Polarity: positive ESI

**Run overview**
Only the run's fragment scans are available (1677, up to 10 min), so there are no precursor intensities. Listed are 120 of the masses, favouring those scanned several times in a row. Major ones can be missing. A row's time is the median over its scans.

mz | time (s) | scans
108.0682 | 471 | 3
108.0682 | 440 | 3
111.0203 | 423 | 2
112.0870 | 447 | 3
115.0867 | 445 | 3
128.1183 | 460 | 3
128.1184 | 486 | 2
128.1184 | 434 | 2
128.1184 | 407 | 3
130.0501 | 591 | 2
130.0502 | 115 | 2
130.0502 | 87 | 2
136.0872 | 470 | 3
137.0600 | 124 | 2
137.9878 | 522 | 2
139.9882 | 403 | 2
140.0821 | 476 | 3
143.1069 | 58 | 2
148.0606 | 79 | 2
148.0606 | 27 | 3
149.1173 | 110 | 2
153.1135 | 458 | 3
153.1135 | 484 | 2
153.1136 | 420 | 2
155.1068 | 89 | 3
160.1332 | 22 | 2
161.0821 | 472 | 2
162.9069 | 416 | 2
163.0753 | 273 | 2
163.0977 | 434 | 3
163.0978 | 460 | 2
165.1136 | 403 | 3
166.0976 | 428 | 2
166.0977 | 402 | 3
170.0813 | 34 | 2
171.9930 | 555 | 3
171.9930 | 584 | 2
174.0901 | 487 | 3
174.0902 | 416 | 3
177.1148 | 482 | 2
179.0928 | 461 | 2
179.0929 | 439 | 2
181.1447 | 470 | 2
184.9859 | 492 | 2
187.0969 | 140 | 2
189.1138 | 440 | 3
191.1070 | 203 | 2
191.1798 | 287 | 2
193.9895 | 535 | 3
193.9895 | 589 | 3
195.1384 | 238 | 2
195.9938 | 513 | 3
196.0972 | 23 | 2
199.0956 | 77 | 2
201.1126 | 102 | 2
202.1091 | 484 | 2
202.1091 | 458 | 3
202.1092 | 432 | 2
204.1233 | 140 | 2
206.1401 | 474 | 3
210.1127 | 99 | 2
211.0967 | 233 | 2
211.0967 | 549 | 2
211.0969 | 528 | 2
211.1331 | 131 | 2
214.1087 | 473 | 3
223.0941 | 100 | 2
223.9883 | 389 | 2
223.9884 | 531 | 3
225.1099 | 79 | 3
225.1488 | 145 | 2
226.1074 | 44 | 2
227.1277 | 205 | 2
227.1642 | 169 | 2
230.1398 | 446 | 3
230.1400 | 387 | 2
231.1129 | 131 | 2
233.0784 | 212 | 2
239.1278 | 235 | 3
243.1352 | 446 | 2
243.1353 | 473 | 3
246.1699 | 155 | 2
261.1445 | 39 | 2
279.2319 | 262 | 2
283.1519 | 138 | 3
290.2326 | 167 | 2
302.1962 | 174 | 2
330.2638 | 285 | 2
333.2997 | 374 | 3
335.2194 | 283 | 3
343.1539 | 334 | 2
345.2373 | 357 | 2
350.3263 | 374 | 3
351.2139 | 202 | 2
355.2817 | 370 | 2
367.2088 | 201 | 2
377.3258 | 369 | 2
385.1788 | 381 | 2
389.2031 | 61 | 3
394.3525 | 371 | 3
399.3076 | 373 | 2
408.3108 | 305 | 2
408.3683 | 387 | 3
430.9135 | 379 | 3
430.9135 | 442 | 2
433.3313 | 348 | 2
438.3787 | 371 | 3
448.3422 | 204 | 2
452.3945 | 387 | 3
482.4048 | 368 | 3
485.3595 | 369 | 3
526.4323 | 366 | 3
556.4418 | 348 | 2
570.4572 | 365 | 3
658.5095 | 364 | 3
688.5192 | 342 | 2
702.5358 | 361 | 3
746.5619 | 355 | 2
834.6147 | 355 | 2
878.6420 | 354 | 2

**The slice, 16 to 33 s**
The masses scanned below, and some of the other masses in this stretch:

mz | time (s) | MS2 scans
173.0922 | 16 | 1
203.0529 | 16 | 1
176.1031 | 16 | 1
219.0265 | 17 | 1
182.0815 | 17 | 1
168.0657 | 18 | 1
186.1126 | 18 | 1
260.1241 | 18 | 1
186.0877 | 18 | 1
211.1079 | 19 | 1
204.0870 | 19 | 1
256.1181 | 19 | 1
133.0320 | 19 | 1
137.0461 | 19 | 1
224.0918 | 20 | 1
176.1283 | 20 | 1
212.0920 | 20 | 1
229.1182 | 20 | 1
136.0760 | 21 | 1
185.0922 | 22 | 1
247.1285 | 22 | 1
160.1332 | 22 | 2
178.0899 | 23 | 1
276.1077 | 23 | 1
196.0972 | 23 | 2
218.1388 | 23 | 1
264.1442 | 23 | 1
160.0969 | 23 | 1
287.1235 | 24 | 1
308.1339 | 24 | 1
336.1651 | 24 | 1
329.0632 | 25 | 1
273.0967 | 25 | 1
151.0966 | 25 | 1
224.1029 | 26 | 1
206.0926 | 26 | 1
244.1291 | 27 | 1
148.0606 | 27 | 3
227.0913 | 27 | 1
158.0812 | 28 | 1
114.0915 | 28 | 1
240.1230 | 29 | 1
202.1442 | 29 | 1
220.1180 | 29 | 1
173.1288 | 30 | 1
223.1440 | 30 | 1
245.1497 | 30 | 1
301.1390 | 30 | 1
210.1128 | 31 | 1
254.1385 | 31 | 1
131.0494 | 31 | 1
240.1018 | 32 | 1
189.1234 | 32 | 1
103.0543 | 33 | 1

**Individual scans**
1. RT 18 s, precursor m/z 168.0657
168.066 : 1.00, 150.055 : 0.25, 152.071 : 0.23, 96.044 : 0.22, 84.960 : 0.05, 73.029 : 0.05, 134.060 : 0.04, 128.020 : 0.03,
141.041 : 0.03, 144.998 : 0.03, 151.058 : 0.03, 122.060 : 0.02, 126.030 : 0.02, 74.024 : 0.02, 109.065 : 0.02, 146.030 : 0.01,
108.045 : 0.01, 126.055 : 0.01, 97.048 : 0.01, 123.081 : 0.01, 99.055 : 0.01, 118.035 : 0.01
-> The ion is C8H10NO3+. (p = 0.99).
Assigned peaks:
  m/z 73.029 C3H5O2+ (C5H5NO lost)
  m/z 74.024 C2H4NO2+ (C6H6O lost)
  m/z 96.044 C5H6NO+ (C3H4O2 lost)
  m/z 108.045 C6H6NO+ (C2H4O2 lost)
  m/z 109.065 C7H9O+ (CHNO2 lost)
  m/z 122.060 C7H8NO+ (CH2O2 lost)
  m/z 126.055 C6H8NO2+ (C2H2O lost)
  m/z 150.055 C8H8NO2+ (H2O lost)
  m/z 168.066 C8H10NO3+ (precursor)

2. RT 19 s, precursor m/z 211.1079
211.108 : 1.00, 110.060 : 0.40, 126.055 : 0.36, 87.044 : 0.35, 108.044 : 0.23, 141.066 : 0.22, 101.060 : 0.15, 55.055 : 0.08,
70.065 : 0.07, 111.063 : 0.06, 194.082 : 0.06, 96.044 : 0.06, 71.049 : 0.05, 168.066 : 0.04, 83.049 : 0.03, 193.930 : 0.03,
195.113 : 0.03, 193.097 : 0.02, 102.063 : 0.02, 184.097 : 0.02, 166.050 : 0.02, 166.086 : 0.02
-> The ion is C10H15N2O3+. (p = 0.93).
Assigned peaks:
  m/z 55.055 C4H7+ (C6H8N2O3 lost)
  m/z 70.065 C4H8N+ (C6H7NO3 lost)
  m/z 71.049 C4H7O+ (C6H8N2O2 lost)
  m/z 83.049 C5H7O+ (C5H8N2O2 lost)
  m/z 87.044 C4H7O2+ (C6H8N2O lost)
  m/z 96.044 C5H6NO+ (C5H9NO2 lost)
  m/z 101.060 C5H9O2+ (C5H6N2O lost)
  m/z 108.044 C6H6NO+ (C4H9NO2 lost)
  m/z 110.060 C6H8NO+ (C4H7NO2 lost)
  m/z 126.055 C6H8NO2+ (C4H7NO lost)
  m/z 141.066 C6H9N2O2+ (C4H6O lost)
  m/z 166.050 C8H8NO3+ (C2H7N lost)
  m/z 166.086 C9H12NO2+ (CH3NO lost)
  m/z 168.066 C8H10NO3+ (C2H5N lost)
  m/z 184.097 C9H14NO3+ (HCN lost)
  m/z 193.097 C10H13N2O2+ (H2O lost)
  m/z 194.082 C10H12NO3+ (NH3 lost)
  m/z 211.108 C10H15N2O3+ (precursor)

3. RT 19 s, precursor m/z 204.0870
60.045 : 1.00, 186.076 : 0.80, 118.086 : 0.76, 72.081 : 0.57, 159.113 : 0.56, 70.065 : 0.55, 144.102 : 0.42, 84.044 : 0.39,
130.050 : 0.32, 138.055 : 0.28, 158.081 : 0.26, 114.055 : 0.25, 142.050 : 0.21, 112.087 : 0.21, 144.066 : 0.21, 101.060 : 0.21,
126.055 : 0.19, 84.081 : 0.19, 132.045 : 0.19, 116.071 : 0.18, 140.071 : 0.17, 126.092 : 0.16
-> The ion is C8H14NO5+. (p = 1.00).
Assigned peaks:
  m/z 60.045 C2H6NO+ (C6H8O4 lost)
  m/z 70.065 C4H8N+ (C4H6O5 lost)
  m/z 72.081 C4H10N+ (C4H4O5 lost)
  m/z 84.044 C4H6NO+ (C4H8O4 lost)
  m/z 84.081 C5H10N+ (C3H4O5 lost)
  m/z 101.060 C5H9O2+ (C3H5NO3 lost)
  m/z 114.055 C5H8NO2+ (C3H6O3 lost)
  m/z 116.071 C5H10NO2+ (C3H4O3 lost)
  m/z 118.086 C5H12NO2+ (C3H2O3 lost)
  m/z 126.055 C6H8NO2+ (C2H6O3 lost)
  m/z 126.092 C7H12NO+ (CH2O4 lost)
  m/z 130.050 C5H8NO3+ (C3H6O2 lost)
  m/z 132.045 C8H6NO+
  m/z 138.055 C7H8NO2+
  m/z 140.071 C7H10NO2+ (CH2O2 + H2O lost)
  m/z 142.050 C6H8NO3+ (C2H6O2 lost)
  m/z 144.066 C6H10NO3+ (C2H4O2 lost)
  m/z 158.081 C7H12NO3+ (CH2O2 lost)
  m/z 186.076 C8H12NO4+ (H2O lost)

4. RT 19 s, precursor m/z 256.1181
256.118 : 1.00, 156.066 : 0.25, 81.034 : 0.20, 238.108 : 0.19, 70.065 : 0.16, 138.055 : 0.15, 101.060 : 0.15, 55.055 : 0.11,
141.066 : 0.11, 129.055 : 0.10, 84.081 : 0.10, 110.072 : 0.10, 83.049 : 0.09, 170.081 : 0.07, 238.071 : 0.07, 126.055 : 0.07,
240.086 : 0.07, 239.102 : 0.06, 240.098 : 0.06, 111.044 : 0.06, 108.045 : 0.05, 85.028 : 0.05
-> Ion formula probably C12H18NO5+. (p = 0.60).
Assigned peaks:
  m/z 55.055 C4H7+
  m/z 70.065 C4H8N+ (C8H10O5 lost)
  m/z 81.034 C5H5O+ (C7H13NO4 lost)
  m/z 83.049 C5H7O+ (C7H11NO4 lost)
  m/z 84.081 C5H10N+ (C7H8O5 lost)
  m/z 85.028 C4H5O2+ (C8H13NO3 lost)
  m/z 101.060 C5H9O2+ (C7H9NO3 lost)
  m/z 108.045 C6H6NO+ (C6H12O4 lost)
  m/z 111.044 C6H7O2+ (C6H11NO3 lost)
  m/z 126.055 C6H8NO2+ (C6H10O3 lost)
  m/z 129.055 C6H9O3+ (C6H9NO2 lost)
  m/z 138.055 C7H8NO2+ (C5H10O3 lost)
  m/z 156.066 C7H10NO3+ (C5H8O2 lost)
  m/z 170.081 C8H12NO3+ (C4H6O2 lost)
  m/z 238.108 C12H16NO4+ (H2O lost)
  m/z 240.086 C11H14NO5+ (CH4 lost)
  m/z 256.118 C12H18NO5+ (precursor)

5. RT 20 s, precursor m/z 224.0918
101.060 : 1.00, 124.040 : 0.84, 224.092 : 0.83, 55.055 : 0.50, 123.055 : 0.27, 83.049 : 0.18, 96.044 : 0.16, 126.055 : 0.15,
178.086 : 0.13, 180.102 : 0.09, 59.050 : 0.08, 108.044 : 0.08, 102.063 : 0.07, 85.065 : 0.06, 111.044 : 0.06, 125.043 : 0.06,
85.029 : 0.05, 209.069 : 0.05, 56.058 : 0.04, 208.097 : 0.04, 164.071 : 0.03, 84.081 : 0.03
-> C11H14NO4+; most likely C11H14NO4 as [M]+. No structure assigned. (p = 0.79).
Chance of each structure for C11H14NO4 [M]+:
  O=C(O)CCCC[n+]1cccc(C(=O)O)c1 (in silico), p=0.16
  other, p=0.84
Assigned peaks:
  m/z 55.055 C4H7+ (C7H7NO4 lost)
  m/z 59.050 C3H7O+ (C8H7NO3 lost)
  m/z 83.049 C5H7O+ (C6H7NO3 lost)
  m/z 85.029 C4H5O2+ (C7H9NO2 lost)
  m/z 85.065 C5H9O+ (C6H5NO3 lost)
  m/z 96.044 C5H6NO+ (C6H8O3 lost)
  m/z 101.060 C5H9O2+ (C6H5NO2 lost)
  m/z 108.044 C6H6NO+ (C5H8O3 lost)
  m/z 111.044 C6H7O2+ (C5H7NO2 lost)
  m/z 124.040 C6H6NO2+ (C5H8O2 lost)
  m/z 126.055 C6H8NO2+ (C5H6O2 lost)
  m/z 178.086 C10H12NO2+ (CH2O2 lost)
  m/z 180.102 C10H14NO2+ (CO2 lost)
  m/z 224.092 C11H14NO4+ (precursor)

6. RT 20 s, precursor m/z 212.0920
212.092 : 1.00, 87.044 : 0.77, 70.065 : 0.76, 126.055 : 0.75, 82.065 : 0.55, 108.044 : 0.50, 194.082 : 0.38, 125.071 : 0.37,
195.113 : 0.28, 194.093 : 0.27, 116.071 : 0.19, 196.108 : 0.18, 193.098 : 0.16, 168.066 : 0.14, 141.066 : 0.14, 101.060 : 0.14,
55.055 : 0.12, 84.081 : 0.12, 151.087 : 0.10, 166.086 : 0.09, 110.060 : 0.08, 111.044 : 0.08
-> C10H14NO4+; most likely C10H13NO4 as [M+H]+. No structure assigned. (p = 0.76).
Chance of each structure for C10H13NO4 [M+H]+:
  4-[2-formyl-5-(hydroxymethyl)pyrrol-1-yl]butanoic acid, O=Cc1ccc(CO)n1CCCC(=O)O, p=0.14
  other, p=0.86
Assigned peaks:
  m/z 55.055 C4H7+ (C6H7NO4 lost)
  m/z 70.065 C4H8N+ (C6H6O4 lost)
  m/z 82.065 C5H8N+ (C5H6O4 lost)
  m/z 84.081 C5H10N+ (C5H4O4 lost)
  m/z 87.044 C4H7O2+ (C6H7NO2 lost)
  m/z 101.060 C5H9O2+ (C5H5NO2 lost)
  m/z 108.044 C6H6NO+ (C4H8O3 lost)
  m/z 110.060 C6H8NO+ (C4H6O3 lost)
  m/z 111.044 C6H7O2+ (C4H7NO2 lost)
  m/z 116.071 C5H10NO2+ (C5H4O2 lost)
  m/z 126.055 C6H8NO2+ (C4H6O2 lost)
  m/z 166.086 C9H12NO2+ (CH2O2 lost)
  m/z 168.066 C8H10NO3+ (C2H4O lost)
  m/z 194.082 C10H12NO3+ (H2O lost)
  m/z 212.092 C10H14NO4+ (precursor)

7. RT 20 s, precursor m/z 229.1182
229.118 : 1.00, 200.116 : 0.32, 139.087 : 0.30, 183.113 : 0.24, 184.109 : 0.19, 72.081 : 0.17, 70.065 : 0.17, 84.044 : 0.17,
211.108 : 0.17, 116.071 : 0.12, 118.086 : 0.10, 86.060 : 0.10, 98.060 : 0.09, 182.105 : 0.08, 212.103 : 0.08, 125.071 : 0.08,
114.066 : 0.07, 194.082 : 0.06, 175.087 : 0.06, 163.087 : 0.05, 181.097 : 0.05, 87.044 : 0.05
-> Elutes with scan 6, and the two masses fit one molecule, C10H13NO4, as [M+H]+ there and [M+NH4]+ here. The ion is then C10H17N2O4+.
Assigned peaks:
  m/z 70.065 C4H8N+ (C6H9NO4 lost)
  m/z 72.081 C4H10N+ (C6H7NO4 lost)
  m/z 84.044 C4H6NO+ (C6H11NO3 lost)
  m/z 86.060 C4H8NO+ (C6H9NO3 lost)
  m/z 87.044 C4H7O2+ (C6H10N2O2 lost)
  m/z 98.060 C5H8NO+ (C5H9NO3 lost)
  m/z 116.071 C5H10NO2+ (C5H7NO2 lost)
  m/z 118.086 C5H12NO2+ (C5H5NO2 lost)
  m/z 125.071 C6H9N2O+ (C4H8O3 lost)
  m/z 139.087 C7H11N2O+ (C3H6O3 lost)
  m/z 163.087 C9H11N2O+
  m/z 175.087 C10H11N2O+ (3 H2O lost)
  m/z 181.097 C9H13N2O2+ (CH4O2 lost)
  m/z 182.105 C9H14N2O2+•
  m/z 183.113 C9H15N2O2+ (CH2O2 lost)
  m/z 194.082 C10H12NO3+ (H2O + NH3 lost)
  m/z 211.108 C10H15N2O3+ (H2O lost)
  m/z 229.118 C10H17N2O4+ (precursor)

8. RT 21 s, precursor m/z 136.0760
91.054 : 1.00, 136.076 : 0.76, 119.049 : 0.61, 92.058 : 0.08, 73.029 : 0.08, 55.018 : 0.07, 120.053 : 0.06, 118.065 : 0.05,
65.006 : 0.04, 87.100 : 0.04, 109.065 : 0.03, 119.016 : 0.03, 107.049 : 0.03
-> The ion is C8H10NO+. (p = 1.00).
Assigned peaks:
  m/z 55.018 C3H3O+ (C5H7N lost)
  m/z 91.054 C7H7+ (CH3NO lost)
  m/z 118.065 C8H8N+ (H2O lost)
  m/z 119.049 C8H7O+ (NH3 lost)
  m/z 136.076 C8H10NO+ (precursor)

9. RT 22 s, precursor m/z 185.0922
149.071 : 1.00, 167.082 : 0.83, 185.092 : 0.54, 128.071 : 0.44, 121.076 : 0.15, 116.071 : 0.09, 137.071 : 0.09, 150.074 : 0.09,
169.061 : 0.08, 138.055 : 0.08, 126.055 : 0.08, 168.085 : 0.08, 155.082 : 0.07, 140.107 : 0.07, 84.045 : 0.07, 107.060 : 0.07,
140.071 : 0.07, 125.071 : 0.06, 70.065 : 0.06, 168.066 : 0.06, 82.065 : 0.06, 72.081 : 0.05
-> The ion is C8H13N2O3+. (p = 0.99).
Assigned peaks:
  m/z 70.065 C4H8N+ (C4H5NO3 lost)
  m/z 72.081 C4H10N+ (C4H3NO3 lost)
  m/z 82.065 C5H8N+ (C3H5NO3 lost)
  m/z 84.045 C4H6NO+ (C4H7NO2 lost)
  m/z 107.060 C6H7N2+ (C2H6O3 lost)
  m/z 116.071 C5H10NO2+ (C3H3NO lost)
  m/z 121.076 C7H9N2+ (CH2O2 + H2O lost)
  m/z 125.071 C6H9N2O+ (C2H4O2 lost)
  m/z 126.055 C6H8NO2+ (C2H5NO lost)
  m/z 128.071 C6H10NO2+ (C2H3NO lost)
  m/z 137.071 C7H9N2O+ (CH4O2 lost)
  m/z 138.055 C7H8NO2+ (CH5NO lost)
  m/z 140.071 C7H10NO2+ (CH3NO lost)
  m/z 149.071 C8H9N2O+ (2 H2O lost)
  m/z 155.082 C7H11N2O2+ (CH2O lost)
  m/z 167.082 C8H11N2O2+ (H2O lost)
  m/z 168.066 C8H10NO3+ (NH3 lost)
  m/z 169.061 C7H9N2O3+ (CH4 lost)
  m/z 185.092 C8H13N2O3+ (precursor)

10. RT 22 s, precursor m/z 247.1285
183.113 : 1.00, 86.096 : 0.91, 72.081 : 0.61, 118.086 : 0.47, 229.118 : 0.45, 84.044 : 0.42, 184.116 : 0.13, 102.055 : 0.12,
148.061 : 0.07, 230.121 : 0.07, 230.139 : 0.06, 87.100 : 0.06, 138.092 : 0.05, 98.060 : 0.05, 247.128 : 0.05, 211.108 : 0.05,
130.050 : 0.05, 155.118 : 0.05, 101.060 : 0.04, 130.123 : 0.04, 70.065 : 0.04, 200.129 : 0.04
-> C10H19N2O5+; most likely C10H18N2O5 as [M+H]+. No structure assigned. (p = 1.00). Likely class: Carboxylic acids and derivatives.
Chance of each structure for C10H18N2O5 [M+H]+:
  H-glu-val-oh, CC(C)C(NC(=O)C(N)CCC(=O)O)C(=O)O, p=0.49
  gamma-glutamylvaline, CC(C)C(NC(=O)CCC(N)C(=O)O)C(=O)O, p=0.09
  other, p=0.42
Assigned peaks:
  m/z 72.081 C4H10N+ (C6H9NO5 lost)
  m/z 84.044 C4H6NO+ (C6H13NO4 lost)
  m/z 86.096 C5H12N+ (C5H7NO5 lost)
  m/z 98.060 C5H8NO+ (C5H11NO4 lost)
  m/z 101.060 C5H9O2+ (C5H10N2O3 lost)
  m/z 102.055 C4H8NO2+ (C6H11NO3 lost)
  m/z 118.086 C5H12NO2+ (C5H7NO3 lost)
  m/z 130.050 C5H8NO3+ (C5H11NO2 lost)
  m/z 130.123 C7H16NO+ (C3H3NO4 lost)
  m/z 138.092 C8H12NO+ (C2H7NO4 lost)
  m/z 148.061 C5H10NO4+ (C5H9NO lost)
  m/z 155.118 C8H15N2O+ (C2H4O4 lost)
  m/z 183.113 C9H15N2O2+ (CH2O2 + H2O lost)
  m/z 211.108 C10H15N2O3+ (2 H2O lost)
  m/z 229.118 C10H17N2O4+ (H2O lost)
  m/z 247.128 C10H19N2O5+ (precursor)

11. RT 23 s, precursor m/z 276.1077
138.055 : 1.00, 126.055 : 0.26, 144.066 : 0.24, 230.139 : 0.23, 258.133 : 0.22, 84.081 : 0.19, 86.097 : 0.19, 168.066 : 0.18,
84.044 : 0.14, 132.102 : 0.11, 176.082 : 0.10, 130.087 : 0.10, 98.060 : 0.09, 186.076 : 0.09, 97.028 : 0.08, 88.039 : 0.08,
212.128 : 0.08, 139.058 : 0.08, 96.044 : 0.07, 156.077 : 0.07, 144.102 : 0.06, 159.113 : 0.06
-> The ion is C11H18NO7+. (p = 0.99).
Chance of each structure:
  CC(O)=NC1C2OCC(O2)C(O)C1OC(C)C(=O)O as [M+H]+, p=0.18
  N-Acetylmuramic Acid, CC(=O)NC1C(O)OC(CO)C(O)C1OC(C)C(=O)O as [M+H-H2O]+, p=0.16
  other, p=0.66
Assigned peaks:
  m/z 84.044 C4H6NO+ (C7H12O6 lost)
  m/z 84.081 C5H10N+ (C6H8O7 lost)
  m/z 86.097 C5H12N+ (C6H6O7 lost)
  m/z 88.039 C3H6NO2+ (C8H12O5 lost)
  m/z 96.044 C5H6NO+ (C6H12O6 lost)
  m/z 97.028 C5H5O2+ (C6H13NO5 lost)
  m/z 98.060 C5H8NO+ (C6H10O6 lost)
  m/z 126.055 C6H8NO2+ (C5H10O5 lost)
  m/z 130.087 C6H12NO2+ (C5H6O5 lost)
  m/z 132.102 C6H14NO2+ (C5H4O5 lost)
  m/z 138.055 C7H8NO2+ (C4H10O5 lost)
  m/z 144.066 C6H10NO3+ (C5H8O4 lost)
  m/z 144.102 C7H14NO2+ (C4H4O5 lost)
  m/z 168.066 C8H10NO3+ (C3H8O4 lost)
  m/z 186.076 C8H12NO4+ (C3H6O3 lost)

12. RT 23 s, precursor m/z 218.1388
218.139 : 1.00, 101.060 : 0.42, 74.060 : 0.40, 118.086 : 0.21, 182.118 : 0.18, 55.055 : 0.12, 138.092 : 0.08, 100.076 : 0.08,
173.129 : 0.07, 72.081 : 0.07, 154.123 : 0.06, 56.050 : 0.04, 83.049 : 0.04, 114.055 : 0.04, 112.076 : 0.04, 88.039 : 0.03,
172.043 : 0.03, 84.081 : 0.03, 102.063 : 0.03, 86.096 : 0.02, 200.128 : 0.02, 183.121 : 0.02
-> The ion is C10H20NO4+. (p = 1.00).
Assigned peaks:
  m/z 55.055 C4H7+ (C6H13NO4 lost)
  m/z 56.050 C3H6N+ (C7H14O4 lost)
  m/z 72.081 C4H10N+ (C6H10O4 lost)
  m/z 74.060 C3H8NO+ (C7H12O3 lost)
  m/z 83.049 C5H7O+ (C5H13NO3 lost)
  m/z 84.081 C5H10N+ (C5H10O4 lost)
  m/z 86.096 C5H12N+ (C5H8O4 lost)
  m/z 88.039 C3H6NO2+ (C7H14O2 lost)
  m/z 100.076 C5H10NO+ (C5H10O3 lost)
  m/z 101.060 C5H9O2+ (C5H11NO2 lost)
  m/z 112.076 C6H10NO+ (C4H10O3 lost)
  m/z 114.055 C5H8NO2+ (C5H12O2 lost)
  m/z 118.086 C5H12NO2+ (C5H8O2 lost)
  m/z 138.092 C8H12NO+
  m/z 154.123 C9H16NO+ (CH2O2 + H2O lost)
  m/z 182.118 C10H16NO2+ (2 H2O lost)
  m/z 200.128 C10H18NO3+ (H2O lost)
  m/z 218.139 C10H20NO4+ (precursor)

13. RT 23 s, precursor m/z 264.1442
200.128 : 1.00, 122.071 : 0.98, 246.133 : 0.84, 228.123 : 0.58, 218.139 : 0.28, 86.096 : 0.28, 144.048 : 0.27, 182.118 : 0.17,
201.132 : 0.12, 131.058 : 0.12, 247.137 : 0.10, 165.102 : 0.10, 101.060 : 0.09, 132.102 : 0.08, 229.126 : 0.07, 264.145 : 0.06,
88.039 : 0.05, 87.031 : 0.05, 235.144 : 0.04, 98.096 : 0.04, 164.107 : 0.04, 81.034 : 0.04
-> C11H22NO6+; most likely C11H21NO6 as [M+H]+. No structure assigned. (p = 0.99).
Assigned peaks:
  m/z 81.034 C5H5O+
  m/z 86.096 C5H12N+ (C6H10O6 lost)
  m/z 88.039 C3H6NO2+ (C8H16O4 lost)
  m/z 98.096 C6H12N+ (C5H10O6 lost)
  m/z 101.060 C5H9O2+ (C6H13NO4 lost)
  m/z 132.102 C6H14NO2+ (C5H8O4 lost)
  m/z 164.107 C10H14NO+
  m/z 182.118 C10H16NO2+
  m/z 200.128 C10H18NO3+ (CH2O2 + H2O lost)
  m/z 218.139 C10H20NO4+ (CH2O2 lost)
  m/z 228.123 C11H18NO4+ (2 H2O lost)
  m/z 246.133 C11H20NO5+ (H2O lost)
  m/z 264.145 C11H22NO6+ (precursor)

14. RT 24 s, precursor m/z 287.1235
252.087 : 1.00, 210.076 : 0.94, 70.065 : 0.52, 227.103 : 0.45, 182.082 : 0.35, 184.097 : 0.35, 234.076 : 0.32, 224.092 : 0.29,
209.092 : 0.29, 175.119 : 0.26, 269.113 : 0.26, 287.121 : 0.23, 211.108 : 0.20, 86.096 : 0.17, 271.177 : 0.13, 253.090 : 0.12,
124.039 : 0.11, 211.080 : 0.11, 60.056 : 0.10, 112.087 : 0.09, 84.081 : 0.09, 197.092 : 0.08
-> Ion formula probably C12H19N2O6+. (p = 0.54).
Assigned peaks:
  m/z 70.065 C4H8N+
  m/z 84.081 C5H10N+
  m/z 86.096 C5H12N+
  m/z 124.039 C6H6NO2+ (C6H13NO4 lost)
  m/z 182.082 C9H12NO3+ (C3H7NO3 lost)
  m/z 184.097 C9H14NO3+ (C3H5NO3 lost)
  m/z 197.092 C9H13N2O3+ (C3H6O3 lost)
  m/z 209.092 C10H13N2O3+ (C2H6O3 lost)
  m/z 210.076 C10H12NO4+ (C2H7NO2 lost)
  m/z 211.108 C10H15N2O3+ (C2H4O3 lost)
  m/z 224.092 C11H14NO4+ (CH5NO2 lost)
  m/z 227.103 C10H15N2O4+ (C2H4O2 lost)
  m/z 234.076 C12H12NO4+ (2 H2O + NH3 lost)
  m/z 252.087 C12H14NO5+ (H2O + NH3 lost)
  m/z 269.113 C12H17N2O5+ (H2O lost)
  m/z 287.121 C12H19N2O6+ (precursor)

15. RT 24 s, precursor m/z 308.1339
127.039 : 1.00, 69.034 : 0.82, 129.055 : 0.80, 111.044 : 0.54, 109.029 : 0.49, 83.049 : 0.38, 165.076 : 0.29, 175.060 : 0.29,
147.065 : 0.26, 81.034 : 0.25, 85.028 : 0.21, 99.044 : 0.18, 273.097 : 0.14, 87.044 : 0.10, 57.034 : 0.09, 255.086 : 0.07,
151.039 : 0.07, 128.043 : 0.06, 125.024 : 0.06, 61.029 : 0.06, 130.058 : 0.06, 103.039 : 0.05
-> C12H22NO8+; most likely C12H18O8 as [M+NH4]+. No structure assigned. (p = 0.99).
Assigned peaks:
  m/z 57.034 C3H5O+
  m/z 61.029 C2H5O2+
  m/z 69.034 C4H5O+
  m/z 81.034 C5H5O+
  m/z 83.049 C5H7O+
  m/z 85.028 C4H5O2+
  m/z 87.044 C4H7O2+
  m/z 99.044 C5H7O2+
  m/z 103.039 C4H7O3+
  m/z 109.029 C6H5O2+
  m/z 111.044 C6H7O2+ (C6H15NO6 lost)
  m/z 125.024 C6H5O3+
  m/z 127.039 C6H7O3+ (C6H15NO5 lost)
  m/z 129.055 C6H9O3+ (C6H13NO5 lost)
  m/z 147.065 C6H11O4+ (C6H11NO4 lost)
  m/z 151.039 C8H7O3+
  m/z 165.076 C6H13O5+ (C6H9NO3 lost)
  m/z 175.060 C7H11O5+ (C5H11NO3 lost)
  m/z 255.086 C12H15O6+ (2 H2O + NH3 lost)
  m/z 273.097 C12H17O7+ (H2O + NH3 lost)

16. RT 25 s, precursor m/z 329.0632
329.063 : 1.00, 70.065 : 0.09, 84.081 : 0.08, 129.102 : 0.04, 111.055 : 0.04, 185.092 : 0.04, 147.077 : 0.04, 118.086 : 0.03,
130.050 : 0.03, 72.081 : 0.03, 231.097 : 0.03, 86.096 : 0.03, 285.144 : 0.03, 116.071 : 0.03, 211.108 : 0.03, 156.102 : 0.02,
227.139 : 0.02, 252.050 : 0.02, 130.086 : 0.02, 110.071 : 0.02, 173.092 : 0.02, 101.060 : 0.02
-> Elutes with scan 15, and the two masses fit one molecule, C12H18O8, as [M+NH4]+ there and [M+K]+ here. Going by this scan only: Low-mass fragments fit 173.092 C7H13N2O3+, 147.077 C5H11N2O3+, 130.086 C6H12NO2+, 130.050 C5H8NO3+, 129.102 C6H13N2O+, 118.086 C5H12NO2+, 116.071 C5H10NO2+, 111.055 C5H7N2O+, 110.071 C5H8N3+, 101.060 C5H9O2+, 86.096 C5H12N+, 84.081 C5H10N+, 72.081 C4H10N+, 70.065 C4H8N+. Often a marker: 110.071 (histidine immonium), 86.096 (leucine or isoleucine immonium), 84.081 (lysine or pipecolate immonium); isomers are possible. Formula: undetermined. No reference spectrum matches.

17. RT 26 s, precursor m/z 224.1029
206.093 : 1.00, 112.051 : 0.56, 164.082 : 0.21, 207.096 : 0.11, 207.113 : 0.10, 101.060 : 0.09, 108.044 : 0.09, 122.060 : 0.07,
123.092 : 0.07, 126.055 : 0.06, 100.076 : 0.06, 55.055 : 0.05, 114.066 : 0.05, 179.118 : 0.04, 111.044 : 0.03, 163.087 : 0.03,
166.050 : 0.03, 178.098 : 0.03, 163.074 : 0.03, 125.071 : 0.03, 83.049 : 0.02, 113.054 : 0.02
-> C10H14N3O3+; most likely C10H13N3O3 as [M+H]+. No structure assigned. (p = 0.81).
Assigned peaks:
  m/z 55.055 C4H7+ (C6H7N3O3 lost)
  m/z 100.076 C5H10NO+ (C5H4N2O2 lost)
  m/z 101.060 C5H9O2+ (C5H5N3O lost)
  m/z 108.044 C6H6NO+ (C4H8N2O2 lost)
  m/z 112.051 C4H6N3O+ (C6H8O2 lost)
  m/z 114.066 C4H8N3O+ (C6H6O2 lost)
  m/z 122.060 C7H8NO+ (C3H6N2O2 lost)
  m/z 123.092 C7H11N2+ (C3H3NO3 lost)
  m/z 126.055 C6H8NO2+ (C4H6N2O lost)
  m/z 164.082 C8H10N3O+ (C2H4O2 lost)
  m/z 206.093 C10H12N3O2+ (H2O lost)

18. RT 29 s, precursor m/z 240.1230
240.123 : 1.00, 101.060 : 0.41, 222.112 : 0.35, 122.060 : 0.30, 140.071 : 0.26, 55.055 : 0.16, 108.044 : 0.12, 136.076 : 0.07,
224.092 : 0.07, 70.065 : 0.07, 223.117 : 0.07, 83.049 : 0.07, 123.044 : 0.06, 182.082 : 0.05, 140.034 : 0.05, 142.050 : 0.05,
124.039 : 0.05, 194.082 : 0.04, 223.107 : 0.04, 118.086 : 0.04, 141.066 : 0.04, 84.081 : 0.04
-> The ion is C12H18NO4+. (p = 0.99).
Assigned peaks:
  m/z 55.055 C4H7+ (C8H11NO4 lost)
  m/z 70.065 C4H8N+ (C8H10O4 lost)
  m/z 83.049 C5H7O+ (C7H11NO3 lost)
  m/z 84.081 C5H10N+ (C7H8O4 lost)
  m/z 101.060 C5H9O2+ (C7H9NO2 lost)
  m/z 108.044 C6H6NO+ (C6H12O3 lost)
  m/z 118.086 C5H12NO2+ (C7H6O2 lost)
  m/z 122.060 C7H8NO+ (C5H10O3 lost)
  m/z 123.044 C7H7O2+ (C5H11NO2 lost)
  m/z 124.039 C6H6NO2+ (C6H12O2 lost)
  m/z 136.076 C8H10NO+ (C4H8O3 lost)
  m/z 140.034 C6H6NO3+ (C6H12O lost)
  m/z 140.071 C7H10NO2+ (C5H8O2 lost)
  m/z 142.050 C6H8NO3+ (C6H10O lost)
  m/z 182.082 C9H12NO3+ (C3H6O lost)
  m/z 194.082 C10H12NO3+ (C2H6O lost)
  m/z 222.112 C12H16NO3+ (H2O lost)
  m/z 224.092 C11H14NO4+ (CH4 lost)
  m/z 240.123 C12H18NO4+ (precursor)

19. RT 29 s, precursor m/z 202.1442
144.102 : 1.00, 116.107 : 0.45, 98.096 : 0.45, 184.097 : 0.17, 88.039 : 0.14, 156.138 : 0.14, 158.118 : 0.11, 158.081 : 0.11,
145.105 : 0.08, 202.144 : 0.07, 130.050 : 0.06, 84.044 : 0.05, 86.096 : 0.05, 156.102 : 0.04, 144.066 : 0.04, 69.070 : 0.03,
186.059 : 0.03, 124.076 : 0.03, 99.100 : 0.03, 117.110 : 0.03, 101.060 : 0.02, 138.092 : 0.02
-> C10H20NO3+; most likely C10H19NO3 as [M+H]+. No structure assigned. (p = 0.98). Likely class: Carboxylic acids and derivatives.
Chance of each structure for C10H19NO3 [M+H]+:
  CCC(C)C(NCCC(C)=O)C(=O)O (in silico), p=0.05
  CC(=O)CC(C)NC(C(=O)O)C(C)C, p=0.05
  CC(=O)CCNC(CC(C)C)C(=O)O (in silico), p=0.04
  other, p=0.86
Assigned peaks:
  m/z 84.044 C4H6NO+ (C6H14O2 lost)
  m/z 86.096 C5H12N+ (C5H8O3 lost)
  m/z 88.039 C3H6NO2+ (C7H14O lost)
  m/z 98.096 C6H12N+ (C4H8O3 lost)
  m/z 116.107 C6H14NO+ (C4H6O2 lost)
  m/z 130.050 C5H8NO3+ (C5H12 lost)
  m/z 144.102 C7H14NO2+ (C3H6O lost)
  m/z 156.138 C9H18NO+ (CH2O2 lost)
  m/z 158.081 C7H12NO3+ (C3H8 lost)
  m/z 158.118 C8H16NO2+ (C2H4O lost)
  m/z 202.144 C10H20NO3+ (precursor)

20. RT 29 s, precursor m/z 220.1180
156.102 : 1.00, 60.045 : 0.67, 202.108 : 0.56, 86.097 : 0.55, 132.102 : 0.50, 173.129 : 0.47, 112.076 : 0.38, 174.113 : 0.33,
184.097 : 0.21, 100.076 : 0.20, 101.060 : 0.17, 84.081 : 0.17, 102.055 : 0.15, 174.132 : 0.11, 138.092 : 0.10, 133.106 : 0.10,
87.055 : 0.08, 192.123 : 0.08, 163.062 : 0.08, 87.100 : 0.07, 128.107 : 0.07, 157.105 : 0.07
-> C9H18NO5+; most likely C9H17NO5 as [M+H]+. No structure assigned. (p = 0.99). Likely class: Carboxylic acids and derivatives.
Assigned peaks:
  m/z 60.045 C2H6NO+ (C7H12O4 lost)
  m/z 84.081 C5H10N+ (C4H8O5 lost)
  m/z 86.097 C5H12N+ (C4H6O5 lost)
  m/z 100.076 C5H10NO+ (C4H8O4 lost)
  m/z 101.060 C5H9O2+ (C4H9NO3 lost)
  m/z 102.055 C4H8NO2+ (C5H10O3 lost)
  m/z 112.076 C6H10NO+ (C3H8O4 lost)
  m/z 128.107 C7H14NO+ (C2H4O4 lost)
  m/z 132.102 C6H14NO2+ (C3H4O3 lost)
  m/z 138.092 C8H12NO+
  m/z 156.102 C8H14NO2+ (CH2O2 + H2O lost)
  m/z 174.113 C8H16NO3+ (CH2O2 lost)
  m/z 184.097 C9H14NO3+ (2 H2O lost)
  m/z 192.123 C8H18NO4+ (CO lost)
  m/z 202.108 C9H16NO4+ (H2O lost)

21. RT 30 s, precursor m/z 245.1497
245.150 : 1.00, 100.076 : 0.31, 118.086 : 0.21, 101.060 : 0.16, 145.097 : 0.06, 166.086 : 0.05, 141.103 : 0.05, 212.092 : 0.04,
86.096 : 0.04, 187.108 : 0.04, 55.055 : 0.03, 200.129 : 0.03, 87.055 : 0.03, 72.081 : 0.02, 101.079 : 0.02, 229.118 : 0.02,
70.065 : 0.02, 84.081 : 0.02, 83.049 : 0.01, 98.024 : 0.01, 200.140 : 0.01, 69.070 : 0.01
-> The ion is C11H21N2O4+. (p = 0.98).
Assigned peaks:
  m/z 55.055 C4H7+ (C7H14N2O4 lost)
  m/z 70.065 C4H8N+ (C7H13NO4 lost)
  m/z 72.081 C4H10N+ (C7H11NO4 lost)
  m/z 83.049 C5H7O+ (C6H14N2O3 lost)
  m/z 84.081 C5H10N+ (C6H11NO4 lost)
  m/z 86.096 C5H12N+ (C6H9NO4 lost)
  m/z 87.055 C3H7N2O+ (C8H14O3 lost)
  m/z 98.024 C4H4NO2+ (C7H17NO2 lost)
  m/z 100.076 C5H10NO+ (C6H11NO3 lost)
  m/z 101.060 C5H9O2+ (C6H12N2O2 lost)
  m/z 118.086 C5H12NO2+ (C6H9NO2 lost)
  m/z 141.103 C7H13N2O+ (C4H8O3 lost)
  m/z 145.097 C6H13N2O2+ (C5H8O2 lost)
  m/z 166.086 C9H12NO2+
  m/z 187.108 C8H15N2O3+ (C3H6O lost)
  m/z 200.129 C10H18NO3+ (CH3NO lost)
  m/z 229.118 C10H17N2O4+ (CH4 lost)
  m/z 245.150 C11H21N2O4+ (precursor)

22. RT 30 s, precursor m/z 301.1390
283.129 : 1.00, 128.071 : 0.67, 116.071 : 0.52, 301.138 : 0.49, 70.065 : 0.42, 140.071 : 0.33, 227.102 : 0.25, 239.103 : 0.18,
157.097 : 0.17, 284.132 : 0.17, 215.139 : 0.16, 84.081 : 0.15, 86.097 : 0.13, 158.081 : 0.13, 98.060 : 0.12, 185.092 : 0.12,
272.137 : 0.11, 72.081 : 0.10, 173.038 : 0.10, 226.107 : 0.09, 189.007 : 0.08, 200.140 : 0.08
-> C13H21N2O6+; most likely C13H20N2O6 as [M+H]+. No structure assigned. (p = 0.80).
Assigned peaks:
  m/z 70.065 C4H8N+
  m/z 72.081 C4H10N+
  m/z 84.081 C5H10N+
  m/z 86.097 C5H12N+
  m/z 98.060 C5H8NO+
  m/z 116.071 C5H10NO2+ (C8H11NO4 lost)
  m/z 128.071 C6H10NO2+ (C7H11NO4 lost)
  m/z 140.071 C7H10NO2+ (C6H11NO4 lost)
  m/z 157.097 C7H13N2O2+ (C6H8O4 lost)
  m/z 158.081 C7H12NO3+ (C6H9NO3 lost)
  m/z 185.092 C8H13N2O3+ (C5H8O3 lost)
  m/z 215.139 C10H19N2O3+ (C3H2O3 lost)
  m/z 226.107 C11H16NO4+ (C2H5NO2 lost)
  m/z 227.102 C10H15N2O4+ (C3H6O2 lost)
  m/z 239.103 C11H15N2O4+ (C2H6O2 lost)
  m/z 272.137 C12H20N2O5+•
  m/z 283.129 C13H19N2O5+ (H2O lost)
  m/z 301.138 C13H21N2O6+ (precursor)

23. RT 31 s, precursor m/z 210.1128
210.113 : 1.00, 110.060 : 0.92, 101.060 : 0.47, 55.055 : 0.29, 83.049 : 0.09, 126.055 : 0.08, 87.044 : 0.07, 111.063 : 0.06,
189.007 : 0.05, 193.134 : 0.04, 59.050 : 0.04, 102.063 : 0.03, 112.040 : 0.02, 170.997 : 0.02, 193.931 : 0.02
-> The ion is C11H16NO3+. (p = 0.99).
Chance of each structure for C11H15NO3 [M+H]+:
  5-(4-methyl-2-oxo-1-pyridinyl)pentanoic acid, Cc1ccn(CCCCC(=O)O)c(=O)c1, p=0.06
  5-(3-methyl-2-oxo-1-pyridinyl)pentanoic acid, Cc1cccn(CCCCC(=O)O)c1=O, p=0.04
  other, p=0.90
Assigned peaks:
  m/z 55.055 C4H7+ (C7H9NO3 lost)
  m/z 59.050 C3H7O+ (C8H9NO2 lost)
  m/z 83.049 C5H7O+ (C6H9NO2 lost)
  m/z 87.044 C4H7O2+ (C7H9NO lost)
  m/z 101.060 C5H9O2+ (C6H7NO lost)
  m/z 110.060 C6H8NO+ (C5H8O2 lost)
  m/z 126.055 C6H8NO2+ (C5H8O lost)
  m/z 210.113 C11H16NO3+ (precursor)

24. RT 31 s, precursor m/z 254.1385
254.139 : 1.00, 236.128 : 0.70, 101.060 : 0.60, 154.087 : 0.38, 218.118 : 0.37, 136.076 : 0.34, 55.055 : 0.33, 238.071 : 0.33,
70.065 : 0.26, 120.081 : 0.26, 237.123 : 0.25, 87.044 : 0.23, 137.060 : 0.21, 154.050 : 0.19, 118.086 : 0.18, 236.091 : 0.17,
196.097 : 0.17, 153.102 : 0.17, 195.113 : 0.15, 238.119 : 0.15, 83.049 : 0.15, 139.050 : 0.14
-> C13H20NO4+; most likely C13H19NO4 as [M+H]+. No structure assigned. (p = 0.77).
Assigned peaks:
  m/z 55.055 C4H7+ (C9H13NO4 lost)
  m/z 70.065 C4H8N+ (C9H12O4 lost)
  m/z 83.049 C5H7O+ (C8H13NO3 lost)
  m/z 87.044 C4H7O2+ (C9H13NO2 lost)
  m/z 101.060 C5H9O2+ (C8H11NO2 lost)
  m/z 118.086 C5H12NO2+ (C8H8O2 lost)
  m/z 120.081 C8H10N+ (C5H10O4 lost)
  m/z 136.076 C8H10NO+ (C5H10O3 lost)
  m/z 137.060 C8H9O2+ (C5H11NO2 lost)
  m/z 154.050 C7H8NO3+ (C6H12O lost)
  m/z 154.087 C8H12NO2+ (C5H8O2 lost)
  m/z 196.097 C10H14NO3+ (C3H6O lost)
  m/z 218.118 C13H16NO2+ (2 H2O lost)
  m/z 236.128 C13H18NO3+ (H2O lost)
  m/z 254.139 C13H20NO4+ (precursor)

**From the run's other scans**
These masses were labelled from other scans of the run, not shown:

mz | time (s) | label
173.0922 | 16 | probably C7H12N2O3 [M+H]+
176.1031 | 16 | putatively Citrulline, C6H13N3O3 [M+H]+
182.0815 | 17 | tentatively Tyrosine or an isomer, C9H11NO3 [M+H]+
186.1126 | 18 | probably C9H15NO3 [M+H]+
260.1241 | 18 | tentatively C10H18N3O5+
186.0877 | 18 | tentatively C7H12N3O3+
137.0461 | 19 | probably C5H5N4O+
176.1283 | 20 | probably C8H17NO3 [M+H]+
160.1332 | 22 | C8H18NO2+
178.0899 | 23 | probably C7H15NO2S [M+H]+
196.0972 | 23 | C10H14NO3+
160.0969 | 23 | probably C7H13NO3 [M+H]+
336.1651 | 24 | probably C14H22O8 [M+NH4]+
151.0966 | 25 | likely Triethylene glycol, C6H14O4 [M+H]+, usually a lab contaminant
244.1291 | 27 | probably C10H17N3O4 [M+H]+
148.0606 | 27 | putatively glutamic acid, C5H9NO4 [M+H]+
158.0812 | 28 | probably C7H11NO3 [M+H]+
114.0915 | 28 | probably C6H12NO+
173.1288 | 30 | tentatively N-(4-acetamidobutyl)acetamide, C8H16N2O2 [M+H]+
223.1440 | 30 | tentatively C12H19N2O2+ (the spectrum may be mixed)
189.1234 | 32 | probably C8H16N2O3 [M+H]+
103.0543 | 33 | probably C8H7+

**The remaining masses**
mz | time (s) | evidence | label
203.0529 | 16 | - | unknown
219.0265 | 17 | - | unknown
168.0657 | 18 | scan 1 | C8H10NO3+
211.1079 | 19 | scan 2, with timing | probably [M+H-2H2O]+ of the molecule that gives 247.1285 (C10H18N2O5)
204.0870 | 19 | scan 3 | C8H14NO5+
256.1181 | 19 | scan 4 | tentatively C12H18NO5+
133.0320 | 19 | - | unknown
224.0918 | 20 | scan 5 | probably C11H14NO4 [M]+
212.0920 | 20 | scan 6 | probably C10H13NO4 [M+H]+
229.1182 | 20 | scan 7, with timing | probably [M+NH4]+ of the molecule that gives 212.0920 (C10H13NO4)
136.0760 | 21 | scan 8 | C8H10NO+
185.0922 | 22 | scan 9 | C8H13N2O3+
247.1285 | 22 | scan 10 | probably C10H18N2O5 [M+H]+
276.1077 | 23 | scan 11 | C11H18NO7+
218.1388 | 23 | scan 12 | C10H20NO4+
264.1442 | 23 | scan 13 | probably C11H21NO6 [M+H]+
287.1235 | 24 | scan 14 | tentatively C12H19N2O6+
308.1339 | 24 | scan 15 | probably C12H18O8 [M+NH4]+
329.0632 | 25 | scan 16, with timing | probably [M+K]+ of the molecule that gives 308.1339 (C12H18O8)
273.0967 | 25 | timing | probably [M+H-H2O]+ of the molecule that gives 308.1339 (C12H18O8)
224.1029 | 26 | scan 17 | probably C10H13N3O3 [M+H]+
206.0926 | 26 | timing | probably [M+H-H2O]+ of the molecule that gives 224.1029 (C10H13N3O3)
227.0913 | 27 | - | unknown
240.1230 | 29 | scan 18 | C12H18NO4+
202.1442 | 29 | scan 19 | probably C10H19NO3 [M+H]+
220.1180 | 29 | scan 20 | probably C9H17NO5 [M+H]+
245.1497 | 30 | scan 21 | C11H21N2O4+
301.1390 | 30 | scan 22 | probably C13H20N2O6 [M+H]+
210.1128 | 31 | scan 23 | C11H16NO3+
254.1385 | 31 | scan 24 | probably C13H19NO4 [M+H]+
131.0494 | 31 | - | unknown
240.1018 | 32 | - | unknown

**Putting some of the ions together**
- At 20 s, 2 masses probably come from one molecule, C10H13NO4: 212.0920 [M+H]+ and 229.1182 [M+NH4]+.
- At 22 s, 2 masses probably come from one molecule, C10H18N2O5: 247.1285 [M+H]+ and 211.1079 [M+H-2H2O]+.
- At 24 s, 3 masses probably come from one molecule, C12H18O8: 308.1339 [M+NH4]+, 329.0632 [M+K]+ and 273.0967 [M+H-H2O]+.
- At 26 s, 2 masses probably come from one molecule, C10H13N3O3: 224.1029 [M+H]+ and 206.0926 [M+H-H2O]+.